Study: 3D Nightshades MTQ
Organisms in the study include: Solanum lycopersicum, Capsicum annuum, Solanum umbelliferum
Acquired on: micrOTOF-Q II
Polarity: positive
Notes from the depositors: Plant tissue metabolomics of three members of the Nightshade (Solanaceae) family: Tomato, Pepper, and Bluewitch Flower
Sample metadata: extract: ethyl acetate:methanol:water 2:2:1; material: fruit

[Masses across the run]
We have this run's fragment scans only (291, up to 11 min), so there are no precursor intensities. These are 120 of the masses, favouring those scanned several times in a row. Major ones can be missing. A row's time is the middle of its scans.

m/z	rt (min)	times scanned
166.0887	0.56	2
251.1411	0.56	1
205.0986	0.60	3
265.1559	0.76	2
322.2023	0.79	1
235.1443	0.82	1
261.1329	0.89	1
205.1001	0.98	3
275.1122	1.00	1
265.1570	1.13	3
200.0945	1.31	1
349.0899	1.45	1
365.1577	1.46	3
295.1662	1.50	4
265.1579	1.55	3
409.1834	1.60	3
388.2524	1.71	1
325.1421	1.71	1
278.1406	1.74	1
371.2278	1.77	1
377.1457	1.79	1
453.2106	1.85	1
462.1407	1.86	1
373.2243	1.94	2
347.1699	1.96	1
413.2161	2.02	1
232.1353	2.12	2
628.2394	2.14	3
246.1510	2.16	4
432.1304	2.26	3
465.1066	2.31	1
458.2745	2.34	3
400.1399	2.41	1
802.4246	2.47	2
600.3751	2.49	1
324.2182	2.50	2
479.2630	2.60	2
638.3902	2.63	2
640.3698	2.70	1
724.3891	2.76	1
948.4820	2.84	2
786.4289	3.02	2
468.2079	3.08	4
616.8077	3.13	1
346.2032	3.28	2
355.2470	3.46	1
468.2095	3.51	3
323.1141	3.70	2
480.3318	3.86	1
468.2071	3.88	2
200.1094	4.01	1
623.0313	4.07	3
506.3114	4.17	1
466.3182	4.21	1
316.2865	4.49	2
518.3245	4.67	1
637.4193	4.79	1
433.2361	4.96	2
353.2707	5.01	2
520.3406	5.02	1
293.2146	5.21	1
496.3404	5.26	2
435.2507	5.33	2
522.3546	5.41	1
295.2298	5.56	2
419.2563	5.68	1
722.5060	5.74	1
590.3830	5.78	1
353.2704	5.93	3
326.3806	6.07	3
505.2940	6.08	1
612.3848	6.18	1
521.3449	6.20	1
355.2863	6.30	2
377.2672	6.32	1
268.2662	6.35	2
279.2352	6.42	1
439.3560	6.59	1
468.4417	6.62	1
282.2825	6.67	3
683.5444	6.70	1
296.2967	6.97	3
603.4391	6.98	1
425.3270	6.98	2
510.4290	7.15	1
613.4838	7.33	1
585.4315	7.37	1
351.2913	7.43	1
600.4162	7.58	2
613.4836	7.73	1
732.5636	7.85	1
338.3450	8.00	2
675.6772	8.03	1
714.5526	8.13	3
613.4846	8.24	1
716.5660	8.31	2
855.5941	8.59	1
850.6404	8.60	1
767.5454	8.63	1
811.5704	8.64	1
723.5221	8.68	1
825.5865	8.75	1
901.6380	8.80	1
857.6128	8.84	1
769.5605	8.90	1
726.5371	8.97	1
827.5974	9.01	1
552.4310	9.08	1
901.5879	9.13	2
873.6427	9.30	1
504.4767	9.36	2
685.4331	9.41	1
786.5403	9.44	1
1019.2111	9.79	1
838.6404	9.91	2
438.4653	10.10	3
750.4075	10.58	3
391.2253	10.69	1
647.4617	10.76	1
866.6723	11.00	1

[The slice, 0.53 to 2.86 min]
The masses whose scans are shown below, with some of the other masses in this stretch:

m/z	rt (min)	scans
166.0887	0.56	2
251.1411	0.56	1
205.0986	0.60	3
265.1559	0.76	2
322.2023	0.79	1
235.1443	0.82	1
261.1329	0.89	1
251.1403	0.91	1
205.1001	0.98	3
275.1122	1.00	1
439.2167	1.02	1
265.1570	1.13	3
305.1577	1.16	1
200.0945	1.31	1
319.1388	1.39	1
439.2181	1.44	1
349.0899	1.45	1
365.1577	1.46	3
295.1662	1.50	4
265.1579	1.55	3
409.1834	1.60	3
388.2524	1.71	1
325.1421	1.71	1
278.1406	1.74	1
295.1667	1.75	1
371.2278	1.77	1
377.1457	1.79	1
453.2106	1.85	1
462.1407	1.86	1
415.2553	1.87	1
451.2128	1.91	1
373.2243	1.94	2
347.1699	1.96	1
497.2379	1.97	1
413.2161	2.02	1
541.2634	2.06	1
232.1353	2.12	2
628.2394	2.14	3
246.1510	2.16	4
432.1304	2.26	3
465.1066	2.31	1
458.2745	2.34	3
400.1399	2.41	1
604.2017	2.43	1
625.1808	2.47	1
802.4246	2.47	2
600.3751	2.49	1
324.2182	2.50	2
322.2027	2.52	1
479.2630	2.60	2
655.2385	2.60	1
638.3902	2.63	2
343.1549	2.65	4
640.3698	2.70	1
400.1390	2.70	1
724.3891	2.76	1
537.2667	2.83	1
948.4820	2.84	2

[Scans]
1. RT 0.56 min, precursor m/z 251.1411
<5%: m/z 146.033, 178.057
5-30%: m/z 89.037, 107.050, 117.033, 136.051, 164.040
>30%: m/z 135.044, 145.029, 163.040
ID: [M+H]+ of C13H18N2O3, probably Caffeoyl putrescin, NCCCCNC(=O)C=Cc1ccc(O)c(O)c1. Estimated probability 0.88. Class: Cinnamic acids and derivatives.
Possible structures for C13H18N2O3 [M+H]+ (probability): Caffeoyl putrescin, NCCCCNC(=O)C=Cc1ccc(O)c(O)c1, p=0.88; not listed, p=0.12
Peak assignments: 89.037 = C7H5+ (loss of C6H14N2O3); 107.050 = C7H7O+ (loss of C6H12N2O2); 117.033 = C8H5O+ (loss of C5H14N2O2); 135.044 = C8H7O2+ (loss of C5H12N2O); 163.040 = C9H7O3+ caffeoyl acylium

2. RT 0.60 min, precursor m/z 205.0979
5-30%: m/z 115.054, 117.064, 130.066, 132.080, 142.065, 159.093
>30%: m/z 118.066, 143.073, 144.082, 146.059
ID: [M+H]+ of C11H12N2O2, probably Tryptophan, NC(Cc1c[nH]c2ccccc12)C(=O)O. Estimated probability 0.72.
Possible structures for C11H12N2O2 [M+H]+ (probability): Tryptophan, NC(Cc1c[nH]c2ccccc12)C(=O)O, p=0.72; not listed, p=0.28
Peak assignments: 115.054 = C9H7+ (loss of C2H6N2O2); 118.066 = C8H8N+ (loss of C3H5NO2); 130.066 = C9H8N+ indolylmethyl (quinolinium); 132.080 = C9H10N+ (loss of C2H3NO2); 142.065 = C10H8N+ (loss of CH5NO2); 144.082 = C10H10N+ (loss of CH3NO2); 146.059 = C9H8NO+ (loss of C2H5NO); 159.093 = C10H11N2+ tryptophan immonium

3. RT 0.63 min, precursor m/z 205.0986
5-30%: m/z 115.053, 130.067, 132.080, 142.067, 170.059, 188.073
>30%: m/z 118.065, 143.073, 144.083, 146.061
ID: [M+H]+ of C11H12N2O2, probably Tryptophan, NC(Cc1c[nH]c2ccccc12)C(=O)O. Estimated probability 0.71.
Possible structures for C11H12N2O2 [M+H]+ (probability): Tryptophan, NC(Cc1c[nH]c2ccccc12)C(=O)O, p=0.71; not listed, p=0.29
Peak assignments: 115.053 = C9H7+ (loss of C2H6N2O2); 118.065 = C8H8N+ (loss of C3H5NO2); 130.067 = C9H8N+ indolylmethyl (quinolinium); 132.080 = C9H10N+ (loss of C2H3NO2); 142.067 = C10H8N+ (loss of CH5NO2); 144.083 = C10H10N+ (loss of CH3NO2); 146.061 = C9H8NO+ (loss of C2H5NO); 170.059 = C11H8NO+ (loss of H2O + NH3); 188.073 = C11H10NO2+ (loss of NH3)

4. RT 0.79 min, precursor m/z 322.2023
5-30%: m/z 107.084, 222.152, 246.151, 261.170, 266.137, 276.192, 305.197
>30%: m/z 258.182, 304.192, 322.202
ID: Tentative composition C18H28NO4+. Estimated probability 0.89.
Peak assignments: 107.084 = C8H11+; 222.152 = C13H20NO2+ (loss of C5H8O2); 246.151 = C15H20NO2+ (loss of C3H8O2); 266.137 = C14H20NO4+ (loss of C4H8); 304.192 = C18H26NO3+ (loss of H2O); 322.202 = C18H28NO4+ precursor

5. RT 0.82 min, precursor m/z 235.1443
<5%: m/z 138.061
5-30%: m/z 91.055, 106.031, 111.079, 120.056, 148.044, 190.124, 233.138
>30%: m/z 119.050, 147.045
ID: Tentatively Coumaroyl putrescin, NCCCCNC(=O)C=Cc1ccc(O)cc1 (C13H18N2O2, [M+H]+). Estimated probability 0.57.
Possible structures for C13H18N2O2 [M+H]+ (probability): Coumaroyl putrescin, NCCCCNC(=O)C=Cc1ccc(O)cc1, p=0.57; not listed, p=0.43
Peak assignments: 91.055 = C7H7+ (loss of C6H12N2O2); 119.050 = C8H7O+ (loss of C5H12N2O); 147.045 = C9H7O2+ (loss of C4H12N2); 190.124 = C12H16NO+ (loss of CH3NO)

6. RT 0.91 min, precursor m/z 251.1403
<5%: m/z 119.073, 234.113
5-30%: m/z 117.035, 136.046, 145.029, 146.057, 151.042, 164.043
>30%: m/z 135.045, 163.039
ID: [M+H]+ of C13H18N2O3, probably Caffeoyl putrescin, NCCCCNC(=O)C=Cc1ccc(O)c(O)c1. Estimated probability 0.88.
Possible structures for C13H18N2O3 [M+H]+ (probability): Caffeoyl putrescin, NCCCCNC(=O)C=Cc1ccc(O)c(O)c1, p=0.88; not listed, p=0.12
Peak assignments: 117.035 = C8H5O+ (loss of C5H14N2O2); 135.045 = C8H7O2+ (loss of C5H12N2O); 163.039 = C9H7O3+ caffeoyl acylium

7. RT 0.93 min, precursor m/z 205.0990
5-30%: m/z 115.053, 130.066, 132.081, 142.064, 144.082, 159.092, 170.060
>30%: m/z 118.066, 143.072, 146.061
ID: [M+H]+ of C11H12N2O2, probably Tryptophan, NC(Cc1c[nH]c2ccccc12)C(=O)O. Estimated probability 0.72.
Possible structures for C11H12N2O2 [M+H]+ (probability): Tryptophan, NC(Cc1c[nH]c2ccccc12)C(=O)O, p=0.72; not listed, p=0.28
Peak assignments: 115.053 = C9H7+ (loss of C2H6N2O2); 118.066 = C8H8N+ (loss of C3H5NO2); 130.066 = C9H8N+ indolylmethyl (quinolinium); 132.081 = C9H10N+ (loss of C2H3NO2); 142.064 = C10H8N+ (loss of CH5NO2); 144.082 = C10H10N+ (loss of CH3NO2); 146.061 = C9H8NO+ (loss of C2H5NO); 159.092 = C10H11N2+ tryptophan immonium; 170.060 = C11H8NO+ (loss of H2O + NH3)

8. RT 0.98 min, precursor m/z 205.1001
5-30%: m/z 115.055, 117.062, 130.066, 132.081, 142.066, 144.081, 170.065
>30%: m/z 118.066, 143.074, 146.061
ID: [M+H]+ of C11H12N2O2, probably Tryptophan, NC(Cc1c[nH]c2ccccc12)C(=O)O. Estimated probability 0.72.
Possible structures for C11H12N2O2 [M+H]+ (probability): Tryptophan, NC(Cc1c[nH]c2ccccc12)C(=O)O, p=0.72; not listed, p=0.28
Peak assignments: 115.055 = C9H7+ (loss of C2H6N2O2); 118.066 = C8H8N+ (loss of C3H5NO2); 130.066 = C9H8N+ indolylmethyl (quinolinium); 132.081 = C9H10N+ (loss of C2H3NO2); 142.066 = C10H8N+ (loss of CH5NO2); 144.081 = C10H10N+ (loss of CH3NO2); 146.061 = C9H8NO+ (loss of C2H5NO)

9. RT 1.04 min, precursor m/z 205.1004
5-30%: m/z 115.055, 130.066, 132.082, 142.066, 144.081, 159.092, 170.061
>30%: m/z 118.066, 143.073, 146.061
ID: [M+H]+ of C11H12N2O2, probably Tryptophan, NC(Cc1c[nH]c2ccccc12)C(=O)O. Estimated probability 0.72.
Possible structures for C11H12N2O2 [M+H]+ (probability): Tryptophan, NC(Cc1c[nH]c2ccccc12)C(=O)O, p=0.72; not listed, p=0.28
Peak assignments: 115.055 = C9H7+ (loss of C2H6N2O2); 118.066 = C8H8N+ (loss of C3H5NO2); 130.066 = C9H8N+ indolylmethyl (quinolinium); 132.082 = C9H10N+ (loss of C2H3NO2); 142.066 = C10H8N+ (loss of CH5NO2); 144.081 = C10H10N+ (loss of CH3NO2); 146.061 = C9H8NO+ (loss of C2H5NO); 159.092 = C10H11N2+ tryptophan immonium; 170.061 = C11H8NO+ (loss of H2O + NH3)

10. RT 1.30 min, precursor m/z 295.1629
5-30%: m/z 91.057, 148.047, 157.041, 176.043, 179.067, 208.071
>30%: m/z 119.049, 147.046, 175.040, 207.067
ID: Composition C15H23N2O4+; not identified further. Estimated probability 0.99.
Peak assignments: 119.049 = C8H7O+ (loss of C7H16N2O3); 147.046 = C9H7O2+ (loss of C6H16N2O2); 157.041 = C9H5N2O+; 207.067 = C11H11O4+ (loss of C4H12N2)

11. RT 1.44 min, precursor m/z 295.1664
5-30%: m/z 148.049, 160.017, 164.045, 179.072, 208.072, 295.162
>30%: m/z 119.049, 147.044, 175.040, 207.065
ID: [M+H]+ of C15H22N2O4, probably Sinapoylputrescine, COc1cc(C=CC(=O)NCCCCN)cc(OC)c1O. Estimated probability 0.75.
Possible structures for C15H22N2O4 [M+H]+ (probability): Sinapoylputrescine, COc1cc(C=CC(=O)NCCCCN)cc(OC)c1O, p=0.75; not listed, p=0.25
Peak assignments: 119.049 = C8H7O+ (loss of C7H16N2O3); 147.044 = C9H7O2+ coumaroyl acylium; 179.072 = C10H11O3+ (loss of C5H12N2O); 207.065 = C11H11O4+ (loss of C4H12N2)

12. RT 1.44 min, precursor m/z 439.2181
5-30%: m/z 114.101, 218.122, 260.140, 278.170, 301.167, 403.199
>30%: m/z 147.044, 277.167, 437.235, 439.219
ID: Likely formula C20H30N4O7 ([M+H]+, ion C20H31N4O7+). Estimated probability 0.75.
Possible structures for C20H30N4O7 [M+H]+ (probability): N=C(N)NCCCCNC(=O)C=Cc1ccc(OC2OC(CO)C(O)C(O)C2O)cc1 (in silico), p=0.13; not listed, p=0.87
Peak assignments: 114.101 = C5H12N3+; 147.044 = C9H7O2+; 260.140 = C14H18N3O2+ (loss of C6H13NO5); 277.167 = C14H21N4O2+ (loss of C6H10O5); 403.199 = C20H27N4O5+ (loss of 2 H2O); 439.219 = C20H31N4O7+ precursor

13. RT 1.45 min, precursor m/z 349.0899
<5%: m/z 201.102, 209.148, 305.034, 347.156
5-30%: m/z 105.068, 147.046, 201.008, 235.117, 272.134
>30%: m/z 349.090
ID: Tentative composition C15H18NaO8+. This ion alone may not settle the call.

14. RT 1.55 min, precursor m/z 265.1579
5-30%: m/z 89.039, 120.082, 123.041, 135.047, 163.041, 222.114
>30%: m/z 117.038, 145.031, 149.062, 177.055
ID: [M+H]+ of C14H20N2O3, probably Feruloylputrescine, COc1cc(C=CC(=O)NCCCCN)ccc1O. This scan alone may not settle the call. Estimated probability 0.89.
Possible structures for C14H20N2O3 [M+H]+ (probability): Feruloylputrescine, COc1cc(C=CC(=O)NCCCCN)ccc1O, p=0.89; not listed, p=0.11
Peak assignments: 89.039 = C7H5+ (loss of C7H16N2O3); 120.082 = C8H10N+ (loss of C6H11NO3); 145.031 = C9H5O2+; 163.041 = C9H7O3+ caffeoyl acylium; 177.055 = C10H9O3+ feruloyl acylium; 222.114 = C12H16NO3+ (loss of C2H5N)

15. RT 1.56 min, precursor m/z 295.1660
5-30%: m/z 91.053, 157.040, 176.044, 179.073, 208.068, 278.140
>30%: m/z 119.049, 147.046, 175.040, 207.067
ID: Composition C15H23N2O4+; not identified further. Estimated probability 0.99.
Peak assignments: 91.053 = C7H7+; 119.049 = C8H7O+ (loss of C7H16N2O3); 147.046 = C9H7O2+ (loss of C6H16N2O2); 157.040 = C9H5N2O+; 207.067 = C11H11O4+ (loss of C4H12N2); 278.140 = C15H20NO4+ (loss of NH3)

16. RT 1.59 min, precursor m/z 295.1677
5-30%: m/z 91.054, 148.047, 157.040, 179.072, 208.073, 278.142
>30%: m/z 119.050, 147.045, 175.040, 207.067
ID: Composition C15H23N2O4+; not identified further. Estimated probability 0.99.
Peak assignments: 91.054 = C7H7+; 119.050 = C8H7O+ (loss of C7H16N2O3); 147.045 = C9H7O2+ (loss of C6H16N2O2); 157.040 = C9H5N2O+; 179.072 = C10H11O3+ (loss of C5H12N2O); 207.067 = C11H11O4+ (loss of C4H12N2); 278.142 = C15H20NO4+ (loss of NH3)

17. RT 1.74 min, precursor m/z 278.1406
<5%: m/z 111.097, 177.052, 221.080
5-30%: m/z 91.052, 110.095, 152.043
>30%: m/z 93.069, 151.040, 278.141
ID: Tentatively Convolidine, COc1cc(C(=O)OC2CC3CCC(C2)N3)ccc1O or a related isomer (C15H19NO4, [M+H]+). Estimated probability 0.62.
Possible structures for C15H19NO4 [M+H]+ (probability): Convolidine, COc1cc(C(=O)OC2CC3CCC(C2)N3)ccc1O, p=0.29; not listed, p=0.71
Peak assignments: 93.069 = C7H9+ (loss of C8H11NO4); 110.095 = C7H12N+ (loss of C8H8O4); 151.040 = C8H7O3+ (loss of C7H13NO); 278.141 = C15H20NO4+ precursor

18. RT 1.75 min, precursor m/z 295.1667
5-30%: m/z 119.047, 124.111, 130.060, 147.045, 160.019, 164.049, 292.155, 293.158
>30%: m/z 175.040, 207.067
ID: [M+H]+ of C15H22N2O4, probably Sinapoylputrescine, COc1cc(C=CC(=O)NCCCCN)cc(OC)c1O. Estimated probability 0.71.
Possible structures for C15H22N2O4 [M+H]+ (probability): Sinapoylputrescine, COc1cc(C=CC(=O)NCCCCN)cc(OC)c1O, p=0.71; not listed, p=0.29
Peak assignments: 119.047 = C3H7N2O3+ (loss of C12H16O); 124.111 = C8H14N+ (loss of C7H9NO4); 147.045 = C9H7O2+ coumaroyl acylium; 207.067 = C11H11O4+ (loss of C4H12N2)

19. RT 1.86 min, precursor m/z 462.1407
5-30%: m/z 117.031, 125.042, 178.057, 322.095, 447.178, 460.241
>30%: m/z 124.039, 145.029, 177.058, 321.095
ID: Likely formula C22H23NO10 ([M+H]+, ion C22H24NO10+). Estimated probability 0.90.
Possible structures for C22H23NO10 [M+H]+ (probability): COc1cc(C=CC(=O)OCC2OC(OC(=O)c3cccnc3)C(O)C(O)C2O)ccc1O (in silico), p=0.10; COc1cc(C=CC(=O)OCC2OC([n+]3cccc(C(=O)[O-])c3)C(O)C(O)C2O)ccc1O (in silico), p=0.06; not listed, p=0.84
Peak assignments: 124.039 = C6H6NO2+; 145.029 = C9H5O2+; 321.095 = C16H17O7+ (loss of C6H7NO3); 322.095 = C15H16NO7+ (loss of C7H8O3)

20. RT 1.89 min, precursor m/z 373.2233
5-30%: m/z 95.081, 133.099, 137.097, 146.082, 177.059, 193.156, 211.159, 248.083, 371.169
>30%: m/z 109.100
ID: Tentative composition C19H33O7+. This scan alone may not settle the call. Estimated probability 0.82.
Possible structures for C19H32O7 [M+H]+ (probability): CC1=CC(=O)CC(C)(C)C1CCC(C)OC1OC(CO)C(O)C(O)C1O, p=0.11; 9-Hydroxy-7-megastigmen-3-one glucoside, CC(C=CC1C(C)CC(=O)CC1(C)C)OC1OC(CO)C(O)C(O)C1O, p=0.07; Megastigm-5-en-4-one 9-glucoside, CC1=C(CCC(C)OC2OC(CO)C(O)C(O)C2O)C(C)(C)CCC1=O, p=0.05; not listed, p=0.77
Peak assignments: 109.100 = C8H13+; 137.097 = C9H13O+

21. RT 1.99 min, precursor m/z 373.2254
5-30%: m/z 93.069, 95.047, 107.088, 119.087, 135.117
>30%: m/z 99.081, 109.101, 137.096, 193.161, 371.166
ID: Tentative composition C19H33O7+. Estimated probability 0.55.
Possible structures for C19H32O7 [M+H]+ (probability): CC1=CC(=O)CC(C)(C)C1CCC(C)OC1OC(CO)C(O)C(O)C1O, p=0.15; CC(=O)C=CC1C(C)CC(OC2OC(CO)C(O)C(O)C2O)CC1(C)C, p=0.03; not listed, p=0.82
Peak assignments: 93.069 = C7H9+; 99.081 = C6H11O+; 109.101 = C8H13+; 119.087 = C9H11+; 135.117 = C10H15+; 137.096 = C9H13O+; 193.161 = C13H21O+ (loss of C6H12O6)

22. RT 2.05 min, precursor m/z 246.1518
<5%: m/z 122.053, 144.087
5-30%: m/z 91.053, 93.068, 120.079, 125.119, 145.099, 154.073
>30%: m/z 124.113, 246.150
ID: Tentatively 3beta-Benzoyloxytropane, CN1C2CCC1CC(OC(=O)c1ccccc1)C2 (C15H19NO2, [M+H]+). Estimated probability 0.63.
Possible structures for C15H19NO2 [M+H]+ (probability): 3beta-Benzoyloxytropane, CN1C2CCC1CC(OC(=O)c1ccccc1)C2, p=0.63; not listed, p=0.37
Peak assignments: 91.053 = C7H7+ (loss of C8H13NO2); 124.113 = C8H14N+ (loss of C7H6O2); 246.150 = C15H20NO2+ precursor

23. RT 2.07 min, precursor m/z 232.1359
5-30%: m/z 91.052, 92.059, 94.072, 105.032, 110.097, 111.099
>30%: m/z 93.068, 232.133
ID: [M+H]+ of C14H17NO2, probably [(1R,5S)-8-azabicyclo[3.2.1]octan-3-yl] benzoate, O=C(OC1CC2CCC(C1)N2)c1ccccc1. Estimated probability 0.70.
Possible structures for C14H17NO2 [M+H]+ (probability): [(1R,5S)-8-azabicyclo[3.2.1]octan-3-yl] benzoate, O=C(OC1CC2CCC(C1)N2)c1ccccc1, p=0.70; not listed, p=0.30
Peak assignments: 93.068 = C7H9+ (loss of C7H9NO2); 105.032 = C7H5O+ benzoyl; 110.097 = C7H12N+ (loss of C7H6O2); 232.133 = C14H18NO2+ precursor

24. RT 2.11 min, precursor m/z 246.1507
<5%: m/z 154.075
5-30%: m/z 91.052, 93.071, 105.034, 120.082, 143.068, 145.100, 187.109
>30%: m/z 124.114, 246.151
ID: Tentatively 3beta-Benzoyloxytropane, CN1C2CCC1CC(OC(=O)c1ccccc1)C2 (C15H19NO2, [M+H]+). Estimated probability 0.61. Class: Benzene and substituted derivatives.
Possible structures for C15H19NO2 [M+H]+ (probability): 3beta-Benzoyloxytropane, CN1C2CCC1CC(OC(=O)c1ccccc1)C2, p=0.61; not listed, p=0.39
Peak assignments: 93.071 = C7H9+ (loss of C8H11NO2); 105.034 = C7H5O+ (loss of C8H15NO); 120.082 = C8H10N+ (loss of C7H10O2); 124.114 = C8H14N+ (loss of C7H6O2); 246.151 = C15H20NO2+ precursor

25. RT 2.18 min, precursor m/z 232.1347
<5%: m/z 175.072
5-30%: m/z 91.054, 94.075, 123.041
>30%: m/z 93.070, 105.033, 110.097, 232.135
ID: Tentatively [(1R,5S)-8-azabicyclo[3.2.1]octan-3-yl] benzoate, O=C(OC1CC2CCC(C1)N2)c1ccccc1 (C14H17NO2, [M+H]+). This scan alone may not settle the call. Estimated probability 0.55.
Possible structures for C14H17NO2 [M+H]+ (probability): [(1R,5S)-8-azabicyclo[3.2.1]octan-3-yl] benzoate, O=C(OC1CC2CCC(C1)N2)c1ccccc1, p=0.55; not listed, p=0.45
Peak assignments: 91.054 = C7H7+ (loss of C7H11NO2); 93.070 = C7H9+ (loss of C7H9NO2); 105.033 = C7H5O+ (loss of C7H13NO); 110.097 = C7H12N+ (loss of C7H6O2); 232.135 = C14H18NO2+ precursor

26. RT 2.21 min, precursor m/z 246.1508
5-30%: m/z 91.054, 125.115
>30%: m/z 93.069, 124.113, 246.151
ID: Tentatively 3beta-Benzoyloxytropane, CN1C2CCC1CC(OC(=O)c1ccccc1)C2 (C15H19NO2, [M+H]+). Estimated probability 0.65.
Possible structures for C15H19NO2 [M+H]+ (probability): 3beta-Benzoyloxytropane, CN1C2CCC1CC(OC(=O)c1ccccc1)C2, p=0.65; not listed, p=0.35
Peak assignments: 91.054 = C7H7+ (loss of C8H13NO2); 93.069 = C7H9+ (loss of C8H11NO2); 124.113 = C8H14N+ (loss of C7H6O2); 246.151 = C15H20NO2+ precursor

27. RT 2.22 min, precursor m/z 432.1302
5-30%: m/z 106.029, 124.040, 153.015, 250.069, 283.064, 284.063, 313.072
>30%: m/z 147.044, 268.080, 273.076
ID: Likely formula C21H21NO9 ([M+H]+, ion C21H22NO9+). This scan alone may not settle the call. Estimated probability 0.84.
Possible structures for C21H21NO9 [M+H]+ (probability): O=C(C=Cc1ccc(O)cc1)OC1OC(COC(=O)c2cccnc2)C(O)C(O)C1O (in silico), p=0.12; O=C(C=Cc1ccc(O)cc1)OCC1OC(OC(=O)c2cccnc2)C(O)C(O)C1O (in silico), p=0.03; not listed, p=0.85
Peak assignments: 106.029 = C6H4NO+; 124.040 = C6H6NO2+; 147.044 = C9H7O2+; 268.080 = C12H14NO6+ (loss of C9H8O3); 273.076 = C15H13O5+ (loss of C6H9NO4); 313.072 = C17H13O6+ (loss of C4H9NO3)

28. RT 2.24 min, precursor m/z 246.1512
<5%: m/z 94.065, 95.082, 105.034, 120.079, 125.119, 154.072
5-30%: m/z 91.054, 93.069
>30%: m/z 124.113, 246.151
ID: Tentatively 3beta-Benzoyloxytropane, CN1C2CCC1CC(OC(=O)c1ccccc1)C2 (C15H19NO2, [M+H]+). Estimated probability 0.65. Class: Benzene and substituted derivatives.
Possible structures for C15H19NO2 [M+H]+ (probability): 3beta-Benzoyloxytropane, CN1C2CCC1CC(OC(=O)c1ccccc1)C2, p=0.65; not listed, p=0.35
Peak assignments: 91.054 = C7H7+ (loss of C8H13NO2); 93.069 = C7H9+ (loss of C8H11NO2); 105.034 = C7H5O+ (loss of C8H15NO); 124.113 = C8H14N+ (loss of C7H6O2); 246.151 = C15H20NO2+ precursor

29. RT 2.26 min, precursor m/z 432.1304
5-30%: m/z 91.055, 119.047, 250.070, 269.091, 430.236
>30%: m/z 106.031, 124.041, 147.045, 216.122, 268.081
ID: Likely formula C21H21NO9 ([M+H]+, ion C21H22NO9+). This scan alone may not settle the call. Estimated probability 0.86.
Possible structures for C21H21NO9 [M+H]+ (probability): O=C(C=Cc1ccc(O)cc1)OC1OC(COC(=O)c2cccnc2)C(O)C(O)C1O (in silico), p=0.12; O=C(C=Cc1ccc(O)cc1)OCC1OC(OC(=O)c2cccnc2)C(O)C(O)C1O (in silico), p=0.03; not listed, p=0.85
Peak assignments: 91.055 = C7H7+; 106.031 = C6H4NO+; 124.041 = C6H6NO2+; 147.045 = C9H7O2+; 250.070 = C12H12NO5+ (loss of C9H10O4); 268.081 = C12H14NO6+ (loss of C9H8O3)

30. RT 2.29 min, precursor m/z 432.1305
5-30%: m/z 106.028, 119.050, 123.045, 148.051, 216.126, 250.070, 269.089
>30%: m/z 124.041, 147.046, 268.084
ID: Likely formula C21H21NO9 ([M+H]+, ion C21H22NO9+). Estimated probability 0.89.
Possible structures for C21H21NO9 [M+H]+ (probability): O=C(C=Cc1ccc(O)cc1)OC1OC(COC(=O)c2cccnc2)C(O)C(O)C1O (in silico), p=0.15; O=C(C=Cc1ccc(O)cc1)OCC1OC(OC(=O)c2cccnc2)C(O)C(O)C1O (in silico), p=0.04; not listed, p=0.81
Peak assignments: 106.028 = C6H4NO+; 119.050 = C8H7O+; 123.045 = C7H7O2+; 124.041 = C6H6NO2+; 147.046 = C9H7O2+; 250.070 = C12H12NO5+ (loss of C9H10O4); 268.084 = C12H14NO6+ (loss of C9H8O3)

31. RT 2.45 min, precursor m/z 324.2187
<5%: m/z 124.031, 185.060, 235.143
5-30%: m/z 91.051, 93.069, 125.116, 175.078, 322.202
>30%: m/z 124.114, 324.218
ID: Likely formula C18H29NO4 ([M+H]+, ion C18H30NO4+). This scan alone may not settle the call. Estimated probability 0.87.
Possible structures for C18H29NO4 [M+H]+ (probability): CN1C2CCC1CC(OC(=O)C1C(O)C(O)C3CC1C3(C)C)C2, p=0.19; not listed, p=0.81
Peak assignments: 93.069 = C7H9+; 124.114 = C8H14N+; 175.078 = C11H11O2+; 324.218 = C18H30NO4+ precursor

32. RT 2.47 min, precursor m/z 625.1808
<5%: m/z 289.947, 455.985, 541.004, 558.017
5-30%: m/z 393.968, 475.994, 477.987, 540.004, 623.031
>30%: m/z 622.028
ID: Composition C28H33O16+; not identified further. Much of the strong signal is not assigned to this ion.

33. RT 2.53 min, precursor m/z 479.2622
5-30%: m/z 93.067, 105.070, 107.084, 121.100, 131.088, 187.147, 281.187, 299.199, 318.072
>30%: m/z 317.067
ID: Tentative composition C26H39O8+. This scan alone may not settle the call. Much of the strong signal is not assigned to this ion.

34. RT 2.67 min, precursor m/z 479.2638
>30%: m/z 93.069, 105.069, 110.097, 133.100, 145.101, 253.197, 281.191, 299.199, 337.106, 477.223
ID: Tentative composition C26H39O8+. Estimated probability 0.56.
Peak assignments: 93.069 = C7H9+; 105.069 = C8H9+; 133.100 = C10H13+; 145.101 = C11H13+; 253.197 = C19H25+; 281.191 = C20H25O+ (loss of C6H14O7); 299.199 = C20H27O2+ (loss of C6H12O6)

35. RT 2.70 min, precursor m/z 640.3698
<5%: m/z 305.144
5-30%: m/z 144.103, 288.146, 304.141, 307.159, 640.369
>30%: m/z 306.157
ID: Tentative composition C33H54NO11+. Estimated probability 0.55.
Possible structures for C33H53NO11 [M+H]+ (probability): CC(O)(CC(=O)OCC1=CC(O)C2(C)CCC(C(C)(C)O)C2CC2OC2(C)C(=O)CC1)CC(=O)OC(CC(=O)[O-])C[N+](C)(C)C (in silico), p=0.17; not listed, p=0.83
Peak assignments: 144.103 = C7H14NO2+; 288.146 = C13H22NO6+; 304.141 = C13H22NO7+; 306.157 = C13H24NO7+; 640.369 = C33H54NO11+ precursor

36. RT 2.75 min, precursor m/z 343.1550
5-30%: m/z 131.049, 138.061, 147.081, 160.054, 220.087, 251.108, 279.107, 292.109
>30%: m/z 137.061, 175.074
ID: Tentative composition C20H23O5+. Estimated probability 0.84.
Peak assignments: 131.049 = C9H7O+; 137.061 = C8H9O2+; 147.081 = C10H11O+ (loss of C10H12O4); 175.074 = C11H11O2+ (loss of C9H12O3); 251.108 = C17H15O2+ (loss of C3H8O3)

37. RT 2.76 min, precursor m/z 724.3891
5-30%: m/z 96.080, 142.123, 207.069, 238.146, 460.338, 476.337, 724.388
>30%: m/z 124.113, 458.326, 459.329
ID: Tentative composition C37H58NO13+. Estimated probability 0.58.
Peak assignments: 96.080 = C6H10N+; 124.113 = C8H14N+; 142.123 = C8H16NO+; 238.146 = C13H20NO3+; 458.326 = C28H44NO4+; 476.337 = C28H46NO5+; 724.388 = C37H58NO13+ precursor

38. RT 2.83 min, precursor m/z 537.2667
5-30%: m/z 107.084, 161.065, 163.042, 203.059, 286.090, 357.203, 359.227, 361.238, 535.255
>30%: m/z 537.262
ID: Tentative composition C26H42NaO10+. This scan alone may not settle the call.

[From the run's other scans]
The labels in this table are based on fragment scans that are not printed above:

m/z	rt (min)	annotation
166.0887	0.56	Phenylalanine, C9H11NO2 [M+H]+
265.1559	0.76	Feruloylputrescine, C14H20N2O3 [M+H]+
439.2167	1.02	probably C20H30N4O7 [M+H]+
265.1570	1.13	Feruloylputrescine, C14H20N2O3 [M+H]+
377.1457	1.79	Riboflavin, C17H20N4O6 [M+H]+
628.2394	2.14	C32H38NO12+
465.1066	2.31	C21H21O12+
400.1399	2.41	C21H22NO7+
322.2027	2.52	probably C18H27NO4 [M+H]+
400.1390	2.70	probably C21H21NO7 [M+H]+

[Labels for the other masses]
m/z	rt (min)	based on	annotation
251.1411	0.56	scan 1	likely Caffeoyl putrescin, C13H18N2O3 [M+H]+
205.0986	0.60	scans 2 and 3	likely Tryptophan, C11H12N2O2 [M+H]+
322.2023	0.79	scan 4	tentatively C18H28NO4+
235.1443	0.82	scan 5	tentatively Coumaroyl putrescin, C13H18N2O2 [M+H]+
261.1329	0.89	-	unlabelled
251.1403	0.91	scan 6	likely Caffeoyl putrescin, C13H18N2O3 [M+H]+
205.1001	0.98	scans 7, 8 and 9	likely Tryptophan, C11H12N2O2 [M+H]+
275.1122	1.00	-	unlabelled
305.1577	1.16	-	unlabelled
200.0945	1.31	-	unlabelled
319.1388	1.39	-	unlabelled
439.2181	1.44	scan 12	probably C20H30N4O7 [M+H]+
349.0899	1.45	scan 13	tentatively C15H18NaO8+
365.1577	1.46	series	probably an ethoxylated polymer, in a series with steps of C2H4O
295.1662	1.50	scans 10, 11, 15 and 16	likely Sinapoylputrescine, C15H22N2O4 [M+H]+
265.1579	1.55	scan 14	likely Feruloylputrescine, C14H20N2O3 [M+H]+
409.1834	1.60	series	probably an ethoxylated polymer, in a series with steps of C2H4O
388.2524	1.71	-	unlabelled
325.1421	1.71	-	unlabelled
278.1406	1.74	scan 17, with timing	tentatively Convolidine or an isomer, C15H19NO4 [M+H]+, though it may just be [M+H-NH3]+ of the molecule that gives 295.1667 (likely Sinapoylputrescine)
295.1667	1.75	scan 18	likely Sinapoylputrescine, C15H22N2O4 [M+H]+
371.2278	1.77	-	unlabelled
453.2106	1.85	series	probably an ethoxylated polymer, in a series with steps of C2H4O
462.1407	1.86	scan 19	probably C22H23NO10 [M+H]+
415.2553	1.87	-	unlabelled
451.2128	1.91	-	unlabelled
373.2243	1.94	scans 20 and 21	tentatively C19H33O7+
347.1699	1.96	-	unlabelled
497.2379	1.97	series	probably an ethoxylated polymer, in a series with steps of C2H4O
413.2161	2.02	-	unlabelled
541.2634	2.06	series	probably an ethoxylated polymer, in a series with steps of C2H4O
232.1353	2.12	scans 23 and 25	likely [(1R,5S)-8-azabicyclo[3.2.1]octan-3-yl] benzoate, C14H17NO2 [M+H]+
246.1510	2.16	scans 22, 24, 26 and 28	tentatively 3beta-Benzoyloxytropane, C15H19NO2 [M+H]+
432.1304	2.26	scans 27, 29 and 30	probably C21H21NO9 [M+H]+
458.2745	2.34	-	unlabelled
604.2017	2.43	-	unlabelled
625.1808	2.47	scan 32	probably C28H33O16+ (the spectrum may be mixed)
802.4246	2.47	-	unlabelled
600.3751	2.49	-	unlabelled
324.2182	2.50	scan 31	probably C18H29NO4 [M+H]+
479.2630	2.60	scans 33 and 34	tentatively C26H39O8+ (the spectrum may be mixed)
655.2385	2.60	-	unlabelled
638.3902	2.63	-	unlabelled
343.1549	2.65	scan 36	tentatively C20H23O5+
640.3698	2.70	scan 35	tentatively C33H54NO11+
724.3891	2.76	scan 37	tentatively C37H58NO13+
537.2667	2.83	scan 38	tentatively C26H42NaO10+
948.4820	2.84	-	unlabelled